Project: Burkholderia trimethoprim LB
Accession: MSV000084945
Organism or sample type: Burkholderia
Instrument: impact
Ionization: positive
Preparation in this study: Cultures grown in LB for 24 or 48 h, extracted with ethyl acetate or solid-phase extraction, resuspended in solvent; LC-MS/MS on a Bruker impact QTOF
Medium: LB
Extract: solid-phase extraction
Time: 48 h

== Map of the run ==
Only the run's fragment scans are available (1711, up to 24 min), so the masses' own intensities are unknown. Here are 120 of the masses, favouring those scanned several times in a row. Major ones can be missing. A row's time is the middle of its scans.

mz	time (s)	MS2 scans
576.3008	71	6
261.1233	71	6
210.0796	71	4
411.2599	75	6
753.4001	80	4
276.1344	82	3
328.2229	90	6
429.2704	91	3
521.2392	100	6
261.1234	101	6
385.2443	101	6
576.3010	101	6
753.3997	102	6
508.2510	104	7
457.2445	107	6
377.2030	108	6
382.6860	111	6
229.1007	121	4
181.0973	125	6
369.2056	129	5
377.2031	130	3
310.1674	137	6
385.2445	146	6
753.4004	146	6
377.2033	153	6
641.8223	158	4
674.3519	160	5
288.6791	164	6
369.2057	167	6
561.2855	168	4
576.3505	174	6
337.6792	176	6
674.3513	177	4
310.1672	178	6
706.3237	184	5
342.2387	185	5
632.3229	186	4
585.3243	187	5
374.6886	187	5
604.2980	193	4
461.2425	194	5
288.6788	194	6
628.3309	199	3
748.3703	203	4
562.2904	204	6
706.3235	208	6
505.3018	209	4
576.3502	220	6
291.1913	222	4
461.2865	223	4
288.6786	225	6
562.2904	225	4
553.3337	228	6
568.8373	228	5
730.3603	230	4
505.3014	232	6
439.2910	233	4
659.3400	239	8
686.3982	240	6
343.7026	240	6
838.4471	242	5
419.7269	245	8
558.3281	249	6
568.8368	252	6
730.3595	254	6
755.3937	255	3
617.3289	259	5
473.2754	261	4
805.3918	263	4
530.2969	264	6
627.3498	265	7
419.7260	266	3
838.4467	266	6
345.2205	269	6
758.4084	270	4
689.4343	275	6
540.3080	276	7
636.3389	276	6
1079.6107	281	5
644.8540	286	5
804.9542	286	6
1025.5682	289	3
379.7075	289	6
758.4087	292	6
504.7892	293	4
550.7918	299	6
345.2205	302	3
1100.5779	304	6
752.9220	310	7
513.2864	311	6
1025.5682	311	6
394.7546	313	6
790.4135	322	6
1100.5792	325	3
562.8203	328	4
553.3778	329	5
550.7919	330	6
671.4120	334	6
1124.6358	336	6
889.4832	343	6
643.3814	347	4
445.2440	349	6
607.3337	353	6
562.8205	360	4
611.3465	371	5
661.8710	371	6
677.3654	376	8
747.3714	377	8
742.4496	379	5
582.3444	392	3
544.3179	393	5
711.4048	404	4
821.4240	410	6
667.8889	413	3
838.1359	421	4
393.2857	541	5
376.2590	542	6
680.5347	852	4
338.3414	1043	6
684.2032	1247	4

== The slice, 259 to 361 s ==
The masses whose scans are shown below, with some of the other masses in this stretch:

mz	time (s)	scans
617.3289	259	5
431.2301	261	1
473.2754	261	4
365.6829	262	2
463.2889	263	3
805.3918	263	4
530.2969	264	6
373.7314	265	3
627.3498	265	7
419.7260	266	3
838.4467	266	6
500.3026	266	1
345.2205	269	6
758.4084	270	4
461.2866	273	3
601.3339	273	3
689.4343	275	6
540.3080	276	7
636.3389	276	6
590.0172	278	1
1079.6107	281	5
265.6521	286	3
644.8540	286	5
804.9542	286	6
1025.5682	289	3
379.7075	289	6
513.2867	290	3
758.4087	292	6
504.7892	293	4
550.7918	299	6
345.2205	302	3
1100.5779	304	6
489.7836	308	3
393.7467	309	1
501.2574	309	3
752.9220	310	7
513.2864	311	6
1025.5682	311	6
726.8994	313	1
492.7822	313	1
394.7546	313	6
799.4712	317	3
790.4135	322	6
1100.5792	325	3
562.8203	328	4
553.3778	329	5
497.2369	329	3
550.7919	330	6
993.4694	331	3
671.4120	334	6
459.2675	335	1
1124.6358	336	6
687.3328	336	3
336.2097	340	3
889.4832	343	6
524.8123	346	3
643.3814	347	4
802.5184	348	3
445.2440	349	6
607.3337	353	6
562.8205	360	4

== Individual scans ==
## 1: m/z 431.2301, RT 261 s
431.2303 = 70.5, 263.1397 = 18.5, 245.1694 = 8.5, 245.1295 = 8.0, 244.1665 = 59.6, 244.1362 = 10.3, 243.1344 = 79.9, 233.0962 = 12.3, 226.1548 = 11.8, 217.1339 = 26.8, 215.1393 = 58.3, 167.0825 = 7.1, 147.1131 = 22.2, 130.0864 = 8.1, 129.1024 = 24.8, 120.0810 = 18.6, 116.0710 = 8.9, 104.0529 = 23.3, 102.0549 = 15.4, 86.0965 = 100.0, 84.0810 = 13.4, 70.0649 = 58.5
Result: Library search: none. Formula: undetermined. Low-mass fragments fit 147.1131 C6H15N2O2+, 130.0864 C6H12NO2+, 129.1024 C6H13N2O+, 116.0710 C5H10NO2+, 102.0549 C4H8NO2+, 86.0965 C5H12N+, 84.0810 C5H10N+, 70.0649 C4H8N+. Often a marker: 86.0965 (leucine or isoleucine immonium), 70.0649 (proline immonium); isomers are possible.

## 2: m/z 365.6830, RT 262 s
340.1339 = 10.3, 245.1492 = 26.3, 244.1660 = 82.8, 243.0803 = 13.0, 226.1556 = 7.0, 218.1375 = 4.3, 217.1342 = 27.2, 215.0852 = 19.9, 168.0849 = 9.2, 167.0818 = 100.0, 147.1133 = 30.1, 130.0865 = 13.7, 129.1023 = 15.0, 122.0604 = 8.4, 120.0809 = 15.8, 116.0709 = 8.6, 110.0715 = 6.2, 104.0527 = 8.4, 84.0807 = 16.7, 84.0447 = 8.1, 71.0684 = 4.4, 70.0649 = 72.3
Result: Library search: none. Formula: undetermined. Low-mass fragments fit 130.0865 C6H12NO2+, 129.1023 C6H13N2O+, 122.0604 C7H8NO+, 116.0709 C5H10NO2+, 110.0715 C5H8N3+, 84.0807 C5H10N+, 84.0447 C4H6NO+, 70.0649 C4H8N+. Often a marker: 84.0807 (lysine or pipecolate immonium), 70.0649 (proline immonium); isomers are possible.

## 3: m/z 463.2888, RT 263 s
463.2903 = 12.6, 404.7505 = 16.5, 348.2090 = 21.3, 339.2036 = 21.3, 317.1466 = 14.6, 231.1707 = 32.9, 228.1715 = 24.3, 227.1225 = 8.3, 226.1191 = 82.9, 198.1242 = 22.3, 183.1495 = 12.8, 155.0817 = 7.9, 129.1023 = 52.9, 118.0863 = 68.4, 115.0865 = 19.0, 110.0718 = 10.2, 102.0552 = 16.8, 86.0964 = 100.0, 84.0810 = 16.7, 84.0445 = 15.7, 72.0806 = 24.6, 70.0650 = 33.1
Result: Tentative composition C22H40N4NaO5+. This spectrum alone may not be enough to confirm it.
Peak assignments: 70.0650 C4H8N+; 72.0806 C4H10N+; 84.0445 C4H6NO+; 84.0810 C5H10N+; 86.0964 C5H12N+; 102.0552 C4H8NO2+; 110.0718 C5H8N3+; 115.0865 C5H11N2O+; 118.0863 C5H12NO2+; 129.1023 C6H13N2O+; 155.0817 C7H11N2O2+; 228.1715 C14H23NNa+; 317.1466 C15H22N2NaO4+

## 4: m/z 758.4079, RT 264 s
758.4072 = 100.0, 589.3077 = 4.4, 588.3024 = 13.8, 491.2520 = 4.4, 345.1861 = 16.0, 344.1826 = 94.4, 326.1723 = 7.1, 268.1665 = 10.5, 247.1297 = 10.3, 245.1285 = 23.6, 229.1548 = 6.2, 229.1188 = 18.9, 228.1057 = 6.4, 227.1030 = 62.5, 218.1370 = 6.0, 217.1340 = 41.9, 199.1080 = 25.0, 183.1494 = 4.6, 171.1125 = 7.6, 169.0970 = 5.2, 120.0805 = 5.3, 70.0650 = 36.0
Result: Ion C37H56N7O10+, likely [M+H]+ of C37H55N7O10; structure open. Class: Carboxylic acids and derivatives.
Peak assignments: 70.0650 C4H8N+; 169.0970 C8H13N2O2+; 171.1125 C8H15N2O2+; 199.1080 C9H15N2O3+; 217.1340 C13H17N2O+; 229.1548 C11H21N2O3+; 245.1285 C14H17N2O2+; 247.1297 C11H15N6O+; 268.1665 C15H24O4+•; 326.1723 C16H20N7O+; 588.3024 C29H42N5O8+; 758.4072 C37H56N7O10+ (precursor)
Chance of each structure for C37H55N7O10 [M+H]+: CC(NC(=O)C(N)C(C)C)C(=O)N1CCCC1C(=O)NC(Cc1ccccc1)C(=O)N1CCCC1C(=O)NC(CCC(=O)O)C(=O)NC(C(=O)O)C(C)C (in silico): 0.22; none of these: 0.78

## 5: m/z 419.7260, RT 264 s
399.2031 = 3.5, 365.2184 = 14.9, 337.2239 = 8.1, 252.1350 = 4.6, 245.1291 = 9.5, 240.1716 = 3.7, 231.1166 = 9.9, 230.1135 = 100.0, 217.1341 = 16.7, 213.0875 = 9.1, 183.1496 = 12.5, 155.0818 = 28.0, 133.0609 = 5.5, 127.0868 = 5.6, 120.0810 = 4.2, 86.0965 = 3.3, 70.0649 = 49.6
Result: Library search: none. Formula: undetermined. Low-mass fragments fit 155.0818 C7H11N2O2+, 127.0868 C6H11N2O+, 70.0649 C4H8N+. Often a marker: 70.0649 (proline immonium); isomers are possible.

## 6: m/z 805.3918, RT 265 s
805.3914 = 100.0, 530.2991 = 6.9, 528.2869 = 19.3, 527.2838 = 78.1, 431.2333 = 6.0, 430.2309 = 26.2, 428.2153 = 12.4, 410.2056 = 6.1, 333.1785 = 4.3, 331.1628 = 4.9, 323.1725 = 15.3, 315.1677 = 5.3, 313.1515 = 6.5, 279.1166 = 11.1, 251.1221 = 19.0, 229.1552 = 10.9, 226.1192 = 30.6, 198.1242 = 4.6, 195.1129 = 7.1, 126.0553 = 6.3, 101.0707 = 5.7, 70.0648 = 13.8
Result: Ion C37H57N8O10S+, likely [M+H]+ of C37H56N8O10S; structure open.
Peak assignments: 70.0648 C4H8N+; 101.0707 C4H9N2O+; 126.0553 C6H8NO2+; 198.1242 C9H16N3O2+; 226.1192 C10H16N3O3+; 229.1552 C11H21N2O3+; 315.1677 C14H19N8O+; 323.1725 C16H19N8+; 331.1628 C14H19N8O2+; 333.1785 C14H21N8O2+; 805.3914 C37H57N8O10S+ (precursor)
Chance of each structure for C37H56N8O10S [M+H]+: CSCCC(N)C(=O)NC(Cc1ccccc1)C(=O)N1CCCC1C(=O)N1CCCC1C(=O)NC(CCC(N)=O)C(=O)NC(CO)C(=O)NC(C(=O)O)C(C)C (in silico): 0.19; none of these: 0.81

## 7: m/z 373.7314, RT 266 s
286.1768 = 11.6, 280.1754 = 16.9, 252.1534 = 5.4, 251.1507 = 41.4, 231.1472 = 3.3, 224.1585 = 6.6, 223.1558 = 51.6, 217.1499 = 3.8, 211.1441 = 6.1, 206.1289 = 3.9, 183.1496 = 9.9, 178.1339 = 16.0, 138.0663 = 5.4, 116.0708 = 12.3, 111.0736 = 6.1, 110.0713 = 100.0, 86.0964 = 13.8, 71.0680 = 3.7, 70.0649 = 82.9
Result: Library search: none. Formula: undetermined. Low-mass fragments fit 138.0663 C6H8N3O+, 116.0708 C5H10NO2+, 110.0713 C5H8N3+, 86.0964 C5H12N+, 70.0649 C4H8N+. Often a marker: 110.0713 (histidine immonium), 70.0649 (proline immonium); isomers are possible.

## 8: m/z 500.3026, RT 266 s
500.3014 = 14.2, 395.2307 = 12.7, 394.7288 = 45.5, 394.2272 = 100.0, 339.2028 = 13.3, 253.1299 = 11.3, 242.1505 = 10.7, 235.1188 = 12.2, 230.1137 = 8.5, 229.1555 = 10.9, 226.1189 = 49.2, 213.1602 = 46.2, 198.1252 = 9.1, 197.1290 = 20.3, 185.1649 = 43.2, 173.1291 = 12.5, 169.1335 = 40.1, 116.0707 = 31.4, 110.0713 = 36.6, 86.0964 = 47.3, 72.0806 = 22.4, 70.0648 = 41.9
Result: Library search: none. Formula: undetermined. Low-mass fragments fit 169.1335 C9H17N2O+, 116.0707 C5H10NO2+, 110.0713 C5H8N3+, 86.0964 C5H12N+, 72.0806 C4H10N+, 70.0648 C4H8N+. Often a marker: 110.0713 (histidine immonium), 86.0964 (leucine or isoleucine immonium), 70.0648 (proline immonium); isomers are possible.

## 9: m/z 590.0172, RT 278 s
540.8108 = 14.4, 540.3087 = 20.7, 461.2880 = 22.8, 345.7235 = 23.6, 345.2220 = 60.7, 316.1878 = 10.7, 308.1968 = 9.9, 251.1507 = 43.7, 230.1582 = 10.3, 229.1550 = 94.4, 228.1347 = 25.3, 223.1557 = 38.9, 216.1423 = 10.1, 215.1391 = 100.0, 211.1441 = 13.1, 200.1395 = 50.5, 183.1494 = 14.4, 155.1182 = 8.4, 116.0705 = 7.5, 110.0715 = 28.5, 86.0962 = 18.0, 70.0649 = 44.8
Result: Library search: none. Formula: undetermined. Low-mass fragments fit 155.1182 C8H15N2O+, 116.0705 C5H10NO2+, 110.0715 C5H8N3+, 86.0962 C5H12N+, 70.0649 C4H8N+. Often a marker: 110.0715 (histidine immonium), 86.0962 (leucine or isoleucine immonium), 70.0649 (proline immonium); isomers are possible.

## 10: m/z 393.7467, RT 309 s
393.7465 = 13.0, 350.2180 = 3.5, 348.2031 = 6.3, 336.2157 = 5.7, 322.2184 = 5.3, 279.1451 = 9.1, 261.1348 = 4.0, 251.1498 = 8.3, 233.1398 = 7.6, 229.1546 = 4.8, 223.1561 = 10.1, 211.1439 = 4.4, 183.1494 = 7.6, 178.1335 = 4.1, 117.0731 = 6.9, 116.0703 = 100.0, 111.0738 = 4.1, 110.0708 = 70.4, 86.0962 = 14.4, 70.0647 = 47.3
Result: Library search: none. Formula: undetermined. Low-mass fragments fit 116.0703 C5H10NO2+, 110.0708 C5H8N3+, 86.0962 C5H12N+, 70.0647 C4H8N+. Often a marker: 110.0708 (histidine immonium), 70.0647 (proline immonium); isomers are possible.

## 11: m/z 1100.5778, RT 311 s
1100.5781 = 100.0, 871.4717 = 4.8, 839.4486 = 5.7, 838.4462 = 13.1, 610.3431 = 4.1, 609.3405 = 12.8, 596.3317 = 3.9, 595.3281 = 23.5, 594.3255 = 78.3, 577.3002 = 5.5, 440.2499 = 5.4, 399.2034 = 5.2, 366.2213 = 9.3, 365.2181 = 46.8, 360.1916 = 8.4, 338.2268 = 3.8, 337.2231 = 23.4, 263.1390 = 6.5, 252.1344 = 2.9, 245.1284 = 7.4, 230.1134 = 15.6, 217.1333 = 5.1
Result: The ion is C55H78N11O13+. Class: Carboxylic acids and derivatives.
Peak assignments: 217.1333 C13H17N2O+; 230.1134 C9H16N3O4+; 245.1284 C14H17N2O2+; 263.1390 C14H19N2O3+; 337.2231 C17H29N4O3+; 1100.5781 C55H78N11O13+ (precursor)

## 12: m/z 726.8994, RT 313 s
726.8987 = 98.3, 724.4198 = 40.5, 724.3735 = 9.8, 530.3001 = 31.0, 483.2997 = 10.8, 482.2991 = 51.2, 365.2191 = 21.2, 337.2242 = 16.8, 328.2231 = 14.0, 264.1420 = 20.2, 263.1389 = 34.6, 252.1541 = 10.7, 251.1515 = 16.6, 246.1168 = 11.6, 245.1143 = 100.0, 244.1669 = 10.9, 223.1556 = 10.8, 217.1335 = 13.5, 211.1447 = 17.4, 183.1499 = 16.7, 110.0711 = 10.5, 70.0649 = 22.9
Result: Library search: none. Formula: undetermined. Low-mass fragments fit 110.0711 C5H8N3+, 70.0649 C4H8N+. Often a marker: 70.0649 (proline immonium); isomers are possible.

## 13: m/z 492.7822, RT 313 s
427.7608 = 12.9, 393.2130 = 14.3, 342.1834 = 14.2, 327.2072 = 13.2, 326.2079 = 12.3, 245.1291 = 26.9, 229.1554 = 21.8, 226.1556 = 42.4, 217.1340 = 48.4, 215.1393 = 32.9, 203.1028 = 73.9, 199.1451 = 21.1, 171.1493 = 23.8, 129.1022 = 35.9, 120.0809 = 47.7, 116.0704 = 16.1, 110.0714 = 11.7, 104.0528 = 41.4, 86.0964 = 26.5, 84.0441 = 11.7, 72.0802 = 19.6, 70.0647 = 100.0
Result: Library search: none. Formula: undetermined. Low-mass fragments fit 171.1493 C9H19N2O+, 129.1022 C6H13N2O+, 116.0704 C5H10NO2+, 110.0714 C5H8N3+, 86.0964 C5H12N+, 84.0441 C4H6NO+, 72.0802 C4H10N+, 70.0647 C4H8N+. Often a marker: 86.0964 (leucine or isoleucine immonium), 70.0647 (proline immonium); isomers are possible.

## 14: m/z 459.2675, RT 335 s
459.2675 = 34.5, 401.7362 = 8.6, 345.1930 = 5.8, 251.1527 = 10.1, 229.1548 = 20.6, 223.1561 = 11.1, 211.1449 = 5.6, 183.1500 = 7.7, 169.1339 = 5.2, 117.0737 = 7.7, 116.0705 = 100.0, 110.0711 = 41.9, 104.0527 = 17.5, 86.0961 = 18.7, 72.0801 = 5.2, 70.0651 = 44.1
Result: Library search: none. Formula: undetermined. Low-mass fragments fit 169.1339 C9H17N2O+, 116.0705 C5H10NO2+, 110.0711 C5H8N3+, 86.0961 C5H12N+, 72.0801 C4H10N+, 70.0651 C4H8N+. Often a marker: 110.0711 (histidine immonium), 86.0961 (leucine or isoleucine immonium), 70.0651 (proline immonium); isomers are possible.

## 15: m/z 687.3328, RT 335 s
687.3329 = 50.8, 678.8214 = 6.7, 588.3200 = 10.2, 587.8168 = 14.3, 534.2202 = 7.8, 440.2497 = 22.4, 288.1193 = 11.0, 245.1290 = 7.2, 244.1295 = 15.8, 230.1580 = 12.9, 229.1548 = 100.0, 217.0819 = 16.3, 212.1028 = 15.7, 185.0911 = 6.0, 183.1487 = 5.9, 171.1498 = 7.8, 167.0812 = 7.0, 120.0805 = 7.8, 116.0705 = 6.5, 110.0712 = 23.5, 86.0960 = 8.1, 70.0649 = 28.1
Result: Level 4: C35H40F2N10O3 | [M+H]+.
Peak assignments: 70.0649 C4H8N+; 86.0960 C5H12N+; 110.0712 C5H8N3+; 116.0705 C5H10NO2+; 167.0812 C8H11N2O2+; 171.1498 C9H19N2O+; 212.1028 C9H14N3O3+; 217.0819 C14H11F2+; 229.1548 C11H21N2O3+; 244.1295 C11H14N7+; 687.3329 C35H41F2N10O3+ (precursor)

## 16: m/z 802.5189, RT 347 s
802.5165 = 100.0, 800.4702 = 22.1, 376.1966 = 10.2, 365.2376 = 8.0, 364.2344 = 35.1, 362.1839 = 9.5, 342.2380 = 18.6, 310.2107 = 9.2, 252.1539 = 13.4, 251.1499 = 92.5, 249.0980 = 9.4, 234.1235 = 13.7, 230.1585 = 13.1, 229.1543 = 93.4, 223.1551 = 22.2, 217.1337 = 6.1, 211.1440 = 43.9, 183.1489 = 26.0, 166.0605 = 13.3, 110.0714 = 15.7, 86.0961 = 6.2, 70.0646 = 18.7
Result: Tentative composition C40H68N9O8+.
Peak assignments: 70.0646 C4H8N+; 86.0961 C5H12N+; 110.0714 C5H8N3+; 166.0605 C7H8N3O2+; 211.1440 C11H19N2O2+; 217.1337 C13H17N2O+; 223.1551 C11H19N4O+; 229.1543 C11H21N2O3+; 234.1235 C12H16N3O2+; 249.0980 C11H13N4O3+; 251.1499 C12H19N4O2+; 342.2380 C17H32N3O4+; 362.1839 C18H20N9+; 364.2344 C18H30N5O3+; 802.5165 C40H68N9O8+ (precursor)
Chance of each structure for C40H67N9O8 [M+H]+: CC(C)CC(N)C(=O)NC(Cc1cnc[nH]1)C(=O)NC(CC(C)C)C(=O)N1CCCC1C(=O)NC(CC(C)C)C(=O)N1CCCC1C(=O)NC(CC(C)C)C(=O)O: 0.41; CC(C)CC(NC(=O)C(CC(C)C)NC(=O)C1CCCN1C(=O)C(CC(C)C)NC(=O)C1CCCN1C(=O)C(CC(C)C)NC(=O)C(N)Cc1cnc[nH]1)C(=O)O: 0.03; none of these: 0.56

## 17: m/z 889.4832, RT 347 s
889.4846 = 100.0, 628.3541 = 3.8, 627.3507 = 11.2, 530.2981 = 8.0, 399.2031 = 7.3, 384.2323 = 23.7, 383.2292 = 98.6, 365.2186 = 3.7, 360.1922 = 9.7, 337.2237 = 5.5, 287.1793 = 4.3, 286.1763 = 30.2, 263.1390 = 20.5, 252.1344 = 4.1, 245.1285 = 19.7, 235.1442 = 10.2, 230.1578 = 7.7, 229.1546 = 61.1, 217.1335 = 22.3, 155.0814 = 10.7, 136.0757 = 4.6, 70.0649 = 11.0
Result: [M+H]+ of C46H64N8O10; a weak lead is CCC(C)C(NC(=O)C1CCCN1C(=O)CNC(=O)C1CCCN1C(=O)C(Cc1ccccc1)NC(=O)C1CCCN1C(=O)C(Cc1ccc(O)cc1)NC(=O)C(N)C(C)C)C(=O)O or something close to it. Class: Carboxylic acids and derivatives.
Peak assignments: 70.0649 C4H8N+; 136.0757 C8H10NO+; 155.0814 C7H11N2O2+; 217.1335 C13H17N2O+; 229.1546 C11H21N2O3+; 235.1442 C13H19N2O2+; 245.1285 C14H17N2O2+; 252.1344 C12H18N3O3+; 263.1390 C14H19N2O3+; 337.2237 C17H29N4O3+; 889.4846 C46H65N8O10+ (precursor)
Chance of each structure for C46H64N8O10 [M+H]+: CCC(C)C(NC(=O)C1CCCN1C(=O)CNC(=O)C1CCCN1C(=O)C(Cc1ccccc1)NC(=O)C1CCCN1C(=O)C(Cc1ccc(O)cc1)NC(=O)C(N)C(C)C)C(=O)O: 0.38; none of these: 0.62

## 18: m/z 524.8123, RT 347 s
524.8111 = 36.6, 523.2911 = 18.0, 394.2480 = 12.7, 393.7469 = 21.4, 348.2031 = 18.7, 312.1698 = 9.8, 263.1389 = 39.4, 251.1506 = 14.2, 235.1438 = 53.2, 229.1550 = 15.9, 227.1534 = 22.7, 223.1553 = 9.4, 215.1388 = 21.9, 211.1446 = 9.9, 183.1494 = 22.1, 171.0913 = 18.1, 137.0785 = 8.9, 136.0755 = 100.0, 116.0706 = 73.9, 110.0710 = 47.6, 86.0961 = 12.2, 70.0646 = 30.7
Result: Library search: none. Formula: undetermined. Low-mass fragments fit 171.0913 C11H11N2+, 136.0755 C8H10NO+, 116.0706 C5H10NO2+, 110.0710 C5H8N3+, 86.0961 C5H12N+, 70.0646 C4H8N+. Often a marker: 136.0755 (tyrosine immonium), 110.0710 (histidine immonium), 70.0646 (proline immonium); isomers are possible.

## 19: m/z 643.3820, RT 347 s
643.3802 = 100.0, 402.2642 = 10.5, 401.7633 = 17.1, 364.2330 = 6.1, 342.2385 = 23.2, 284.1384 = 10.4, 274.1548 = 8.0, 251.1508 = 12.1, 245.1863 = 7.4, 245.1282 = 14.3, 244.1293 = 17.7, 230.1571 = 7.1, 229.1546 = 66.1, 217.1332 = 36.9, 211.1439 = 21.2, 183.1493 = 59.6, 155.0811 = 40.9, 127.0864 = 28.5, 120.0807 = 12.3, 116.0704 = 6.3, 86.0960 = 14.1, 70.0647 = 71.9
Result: Ion C33H51N6O7+, likely [M+H]+ of C33H50N6O7; structure open. Class: Polypeptides.
Peak assignments: 70.0647 C4H8N+; 86.0960 C5H12N+; 116.0704 C5H10NO2+; 127.0864 C6H11N2O+; 155.0811 C7H11N2O2+; 211.1439 C11H19N2O2+; 217.1332 C13H17N2O+; 229.1546 C11H21N2O3+; 244.1293 C10H18N3O4+; 245.1282 C14H17N2O2+; 245.1863 C12H25N2O3+; 251.1508 C12H19N4O2+; 274.1548 C15H20N3O2+; 284.1384 C16H18N3O2+; 342.2385 C17H32N3O4+; 643.3802 C33H51N6O7+ (precursor)
Chance of each structure for C33H50N6O7 [M+H]+: CCC(C)C(NC(=O)C(NC(=O)C1CCCN1C(=O)C(Cc1ccccc1)NC(=O)C1CCCN1C(=O)CN)C(C)CC)C(=O)O: 0.20; CCC(C)C(NC(=O)C1CCCN1C(=O)C(Cc1ccccc1)NC(=O)C1CCCN1C(=O)CN)C(=O)NC(CC(C)C)C(=O)O: 0.08; none of these: 0.72

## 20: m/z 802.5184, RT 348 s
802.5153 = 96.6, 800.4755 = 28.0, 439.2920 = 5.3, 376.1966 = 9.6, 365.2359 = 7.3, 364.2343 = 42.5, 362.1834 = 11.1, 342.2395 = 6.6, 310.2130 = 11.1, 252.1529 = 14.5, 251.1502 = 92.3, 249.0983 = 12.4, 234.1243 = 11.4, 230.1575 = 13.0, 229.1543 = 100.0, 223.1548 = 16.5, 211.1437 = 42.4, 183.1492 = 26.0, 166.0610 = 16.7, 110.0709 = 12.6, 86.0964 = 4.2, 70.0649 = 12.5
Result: Tentative composition C40H68N9O8+.
Peak assignments: 70.0649 C4H8N+; 86.0964 C5H12N+; 110.0709 C5H8N3+; 166.0610 C7H8N3O2+; 211.1437 C11H19N2O2+; 229.1543 C11H21N2O3+; 234.1243 C12H16N3O2+; 249.0983 C11H13N4O3+; 251.1502 C12H19N4O2+; 310.2130 C16H28N3O3+; 362.1834 C18H20N9+; 364.2343 C18H30N5O3+; 802.5153 C40H68N9O8+ (precursor)
Chance of each structure for C40H67N9O8 [M+H]+: CC(C)CC(N)C(=O)NC(Cc1cnc[nH]1)C(=O)NC(CC(C)C)C(=O)N1CCCC1C(=O)NC(CC(C)C)C(=O)N1CCCC1C(=O)NC(CC(C)C)C(=O)O: 0.41; CC(C)CC(NC(=O)C(CC(C)C)NC(=O)C1CCCN1C(=O)C(CC(C)C)NC(=O)C1CCCN1C(=O)C(CC(C)C)NC(=O)C(N)Cc1cnc[nH]1)C(=O)O: 0.03; none of these: 0.56

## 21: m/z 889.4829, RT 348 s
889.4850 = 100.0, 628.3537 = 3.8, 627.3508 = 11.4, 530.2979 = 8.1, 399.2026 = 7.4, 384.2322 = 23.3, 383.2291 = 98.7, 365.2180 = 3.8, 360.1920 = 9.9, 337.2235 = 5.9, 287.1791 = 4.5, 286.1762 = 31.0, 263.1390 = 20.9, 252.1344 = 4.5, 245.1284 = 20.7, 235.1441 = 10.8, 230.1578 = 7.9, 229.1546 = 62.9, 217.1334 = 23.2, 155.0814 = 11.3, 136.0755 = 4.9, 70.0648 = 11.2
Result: [M+H]+ of C46H64N8O10; a weak lead is CCC(C)C(NC(=O)C1CCCN1C(=O)CNC(=O)C1CCCN1C(=O)C(Cc1ccccc1)NC(=O)C1CCCN1C(=O)C(Cc1ccc(O)cc1)NC(=O)C(N)C(C)C)C(=O)O or something close to it.
Peak assignments: 70.0648 C4H8N+; 136.0755 C8H10NO+; 155.0814 C7H11N2O2+; 217.1334 C13H17N2O+; 229.1546 C11H21N2O3+; 235.1441 C13H19N2O2+; 245.1284 C14H17N2O2+; 252.1344 C12H18N3O3+; 263.1390 C14H19N2O3+; 337.2235 C17H29N4O3+; 530.2979 C27H40N5O6+; 889.4850 C46H65N8O10+ (precursor)
Chance of each structure for C46H64N8O10 [M+H]+: CCC(C)C(NC(=O)C1CCCN1C(=O)CNC(=O)C1CCCN1C(=O)C(Cc1ccccc1)NC(=O)C1CCCN1C(=O)C(Cc1ccc(O)cc1)NC(=O)C(N)C(C)C)C(=O)O: 0.38; none of these: 0.62

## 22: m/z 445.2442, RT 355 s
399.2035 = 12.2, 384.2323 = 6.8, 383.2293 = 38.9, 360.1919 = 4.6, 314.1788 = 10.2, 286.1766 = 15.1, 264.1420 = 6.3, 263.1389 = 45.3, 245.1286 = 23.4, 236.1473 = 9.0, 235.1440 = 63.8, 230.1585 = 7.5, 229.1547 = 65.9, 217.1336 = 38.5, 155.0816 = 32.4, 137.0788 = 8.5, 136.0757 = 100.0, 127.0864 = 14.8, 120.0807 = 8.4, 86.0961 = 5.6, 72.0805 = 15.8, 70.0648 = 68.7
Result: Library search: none. Ranked ion formulas (unconfirmed): C23H33N4O5+, score 0.32. Low-mass fragments fit 155.0816 C7H11N2O2+, 136.0757 C8H10NO+, 127.0864 C6H11N2O+, 86.0961 C5H12N+, 72.0805 C4H10N+, 70.0648 C4H8N+. Often a marker: 136.0757 (tyrosine immonium), 70.0648 (proline immonium); isomers are possible.

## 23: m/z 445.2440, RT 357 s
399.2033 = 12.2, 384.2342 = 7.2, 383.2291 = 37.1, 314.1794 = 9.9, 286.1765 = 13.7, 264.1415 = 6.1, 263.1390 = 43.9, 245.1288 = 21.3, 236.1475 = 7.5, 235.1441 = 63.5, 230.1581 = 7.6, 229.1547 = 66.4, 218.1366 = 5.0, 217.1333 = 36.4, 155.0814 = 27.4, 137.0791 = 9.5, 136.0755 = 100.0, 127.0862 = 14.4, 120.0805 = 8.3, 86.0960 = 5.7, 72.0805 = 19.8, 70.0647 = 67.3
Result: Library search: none. Ranked ion formulas (unconfirmed): C23H33N4O5+, score 0.30. Low-mass fragments fit 155.0814 C7H11N2O2+, 136.0755 C8H10NO+, 127.0862 C6H11N2O+, 86.0960 C5H12N+, 72.0805 C4H10N+, 70.0647 C4H8N+. Often a marker: 136.0755 (tyrosine immonium), 70.0647 (proline immonium); isomers are possible.

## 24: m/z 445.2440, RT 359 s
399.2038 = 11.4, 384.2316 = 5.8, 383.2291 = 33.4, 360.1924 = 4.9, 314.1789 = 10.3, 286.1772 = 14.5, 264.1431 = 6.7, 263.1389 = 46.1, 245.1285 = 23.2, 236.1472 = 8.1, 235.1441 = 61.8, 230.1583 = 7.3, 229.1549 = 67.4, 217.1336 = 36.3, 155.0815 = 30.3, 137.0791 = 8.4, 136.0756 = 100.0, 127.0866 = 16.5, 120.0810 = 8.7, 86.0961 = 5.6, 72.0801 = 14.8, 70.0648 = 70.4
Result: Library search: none. Ranked ion formulas (unconfirmed): C23H33N4O5+, score 0.36. Low-mass fragments fit 155.0815 C7H11N2O2+, 136.0756 C8H10NO+, 127.0866 C6H11N2O+, 86.0961 C5H12N+, 72.0801 C4H10N+, 70.0648 C4H8N+. Often a marker: 136.0756 (tyrosine immonium), 70.0648 (proline immonium); isomers are possible.

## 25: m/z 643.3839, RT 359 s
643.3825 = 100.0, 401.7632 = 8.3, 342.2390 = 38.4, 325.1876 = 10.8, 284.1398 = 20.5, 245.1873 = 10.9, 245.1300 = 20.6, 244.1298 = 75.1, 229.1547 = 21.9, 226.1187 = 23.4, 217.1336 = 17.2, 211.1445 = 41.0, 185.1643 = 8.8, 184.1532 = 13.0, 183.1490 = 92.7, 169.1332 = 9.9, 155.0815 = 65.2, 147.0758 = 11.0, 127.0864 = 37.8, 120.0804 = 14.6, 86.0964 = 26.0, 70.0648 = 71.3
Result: Ion C33H51N6O7+, likely [M+H]+ of C33H50N6O7; structure open. Class: Polypeptides.
Peak assignments: 70.0648 C4H8N+; 86.0964 C5H12N+; 127.0864 C6H11N2O+; 147.0758 C5H11N2O3+; 155.0815 C7H11N2O2+; 169.1332 C9H17N2O+; 185.1643 C10H21N2O+; 211.1445 C11H19N2O2+; 217.1336 C13H17N2O+; 226.1187 C10H16N3O3+; 229.1547 C11H21N2O3+; 244.1298 C10H18N3O4+; 284.1398 C16H18N3O2+; 325.1876 C15H25N4O4+; 342.2390 C17H32N3O4+; 643.3825 C33H51N6O7+ (precursor)
Chance of each structure for C33H50N6O7 [M+H]+: CCC(C)C(NC(=O)C(NC(=O)C1CCCN1C(=O)C(Cc1ccccc1)NC(=O)C1CCCN1C(=O)CN)C(C)CC)C(=O)O: 0.20; CCC(C)C(NC(=O)C1CCCN1C(=O)C(Cc1ccccc1)NC(=O)C1CCCN1C(=O)CN)C(=O)NC(CC(C)C)C(=O)O: 0.08; none of these: 0.72

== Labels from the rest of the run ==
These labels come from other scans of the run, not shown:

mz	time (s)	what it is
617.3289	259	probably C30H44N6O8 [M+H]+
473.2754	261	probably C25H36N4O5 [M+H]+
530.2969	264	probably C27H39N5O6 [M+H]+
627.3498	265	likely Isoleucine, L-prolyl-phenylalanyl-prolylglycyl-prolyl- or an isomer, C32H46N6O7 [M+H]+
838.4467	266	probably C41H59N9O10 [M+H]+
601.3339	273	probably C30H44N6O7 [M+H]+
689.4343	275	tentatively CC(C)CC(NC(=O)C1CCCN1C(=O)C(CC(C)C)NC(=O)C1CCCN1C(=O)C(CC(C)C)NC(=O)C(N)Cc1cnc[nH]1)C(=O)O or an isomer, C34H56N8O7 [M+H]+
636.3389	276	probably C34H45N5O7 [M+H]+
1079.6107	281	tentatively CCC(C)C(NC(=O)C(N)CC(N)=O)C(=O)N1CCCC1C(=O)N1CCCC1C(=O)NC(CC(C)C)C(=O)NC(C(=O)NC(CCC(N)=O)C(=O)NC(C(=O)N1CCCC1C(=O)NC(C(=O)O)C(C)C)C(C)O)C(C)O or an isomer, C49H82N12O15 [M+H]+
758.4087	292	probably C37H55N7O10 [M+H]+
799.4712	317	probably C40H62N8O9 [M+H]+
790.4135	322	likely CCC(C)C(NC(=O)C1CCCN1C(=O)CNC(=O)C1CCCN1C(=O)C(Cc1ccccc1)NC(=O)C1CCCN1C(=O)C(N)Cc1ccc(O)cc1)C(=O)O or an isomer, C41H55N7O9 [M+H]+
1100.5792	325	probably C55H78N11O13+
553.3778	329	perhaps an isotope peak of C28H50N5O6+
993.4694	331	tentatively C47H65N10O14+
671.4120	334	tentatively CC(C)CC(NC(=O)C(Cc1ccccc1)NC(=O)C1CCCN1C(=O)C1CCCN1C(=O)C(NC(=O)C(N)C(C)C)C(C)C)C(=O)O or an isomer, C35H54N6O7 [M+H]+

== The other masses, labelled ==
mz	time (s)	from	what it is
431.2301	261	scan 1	unlabelled
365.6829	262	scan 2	unlabelled
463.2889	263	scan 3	tentatively C22H40N4NaO5+
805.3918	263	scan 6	probably C37H56N8O10S [M+H]+
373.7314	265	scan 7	unlabelled
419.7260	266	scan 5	unlabelled
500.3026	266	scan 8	unlabelled
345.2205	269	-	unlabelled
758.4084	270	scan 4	probably C37H55N7O10 [M+H]+
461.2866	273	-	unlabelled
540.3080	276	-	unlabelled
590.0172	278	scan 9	unlabelled
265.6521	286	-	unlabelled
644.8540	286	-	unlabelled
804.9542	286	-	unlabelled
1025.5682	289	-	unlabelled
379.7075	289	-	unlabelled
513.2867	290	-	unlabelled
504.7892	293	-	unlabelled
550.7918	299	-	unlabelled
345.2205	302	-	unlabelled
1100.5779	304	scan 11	C55H78N11O13+
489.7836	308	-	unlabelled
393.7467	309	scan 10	unlabelled
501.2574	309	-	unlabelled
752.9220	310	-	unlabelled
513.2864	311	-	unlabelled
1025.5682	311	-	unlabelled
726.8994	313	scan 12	unlabelled
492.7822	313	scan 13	unlabelled
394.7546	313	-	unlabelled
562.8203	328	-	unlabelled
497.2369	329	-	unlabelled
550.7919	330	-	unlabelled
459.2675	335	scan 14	unlabelled
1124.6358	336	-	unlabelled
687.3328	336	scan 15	probably C35H40F2N10O3 [M+H]+
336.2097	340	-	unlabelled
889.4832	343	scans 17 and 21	tentatively CCC(C)C(NC(=O)C1CCCN1C(=O)CNC(=O)C1CCCN1C(=O)C(Cc1ccccc1)NC(=O)C1CCCN1C(=O)C(Cc1ccc(O)cc1)NC(=O)C(N)C(C)C)C(=O)O or an isomer, C46H64N8O10 [M+H]+
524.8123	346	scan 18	unlabelled
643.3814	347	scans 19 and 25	probably C33H50N6O7 [M+H]+
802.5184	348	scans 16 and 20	tentatively C40H68N9O8+
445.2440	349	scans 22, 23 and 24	unlabelled
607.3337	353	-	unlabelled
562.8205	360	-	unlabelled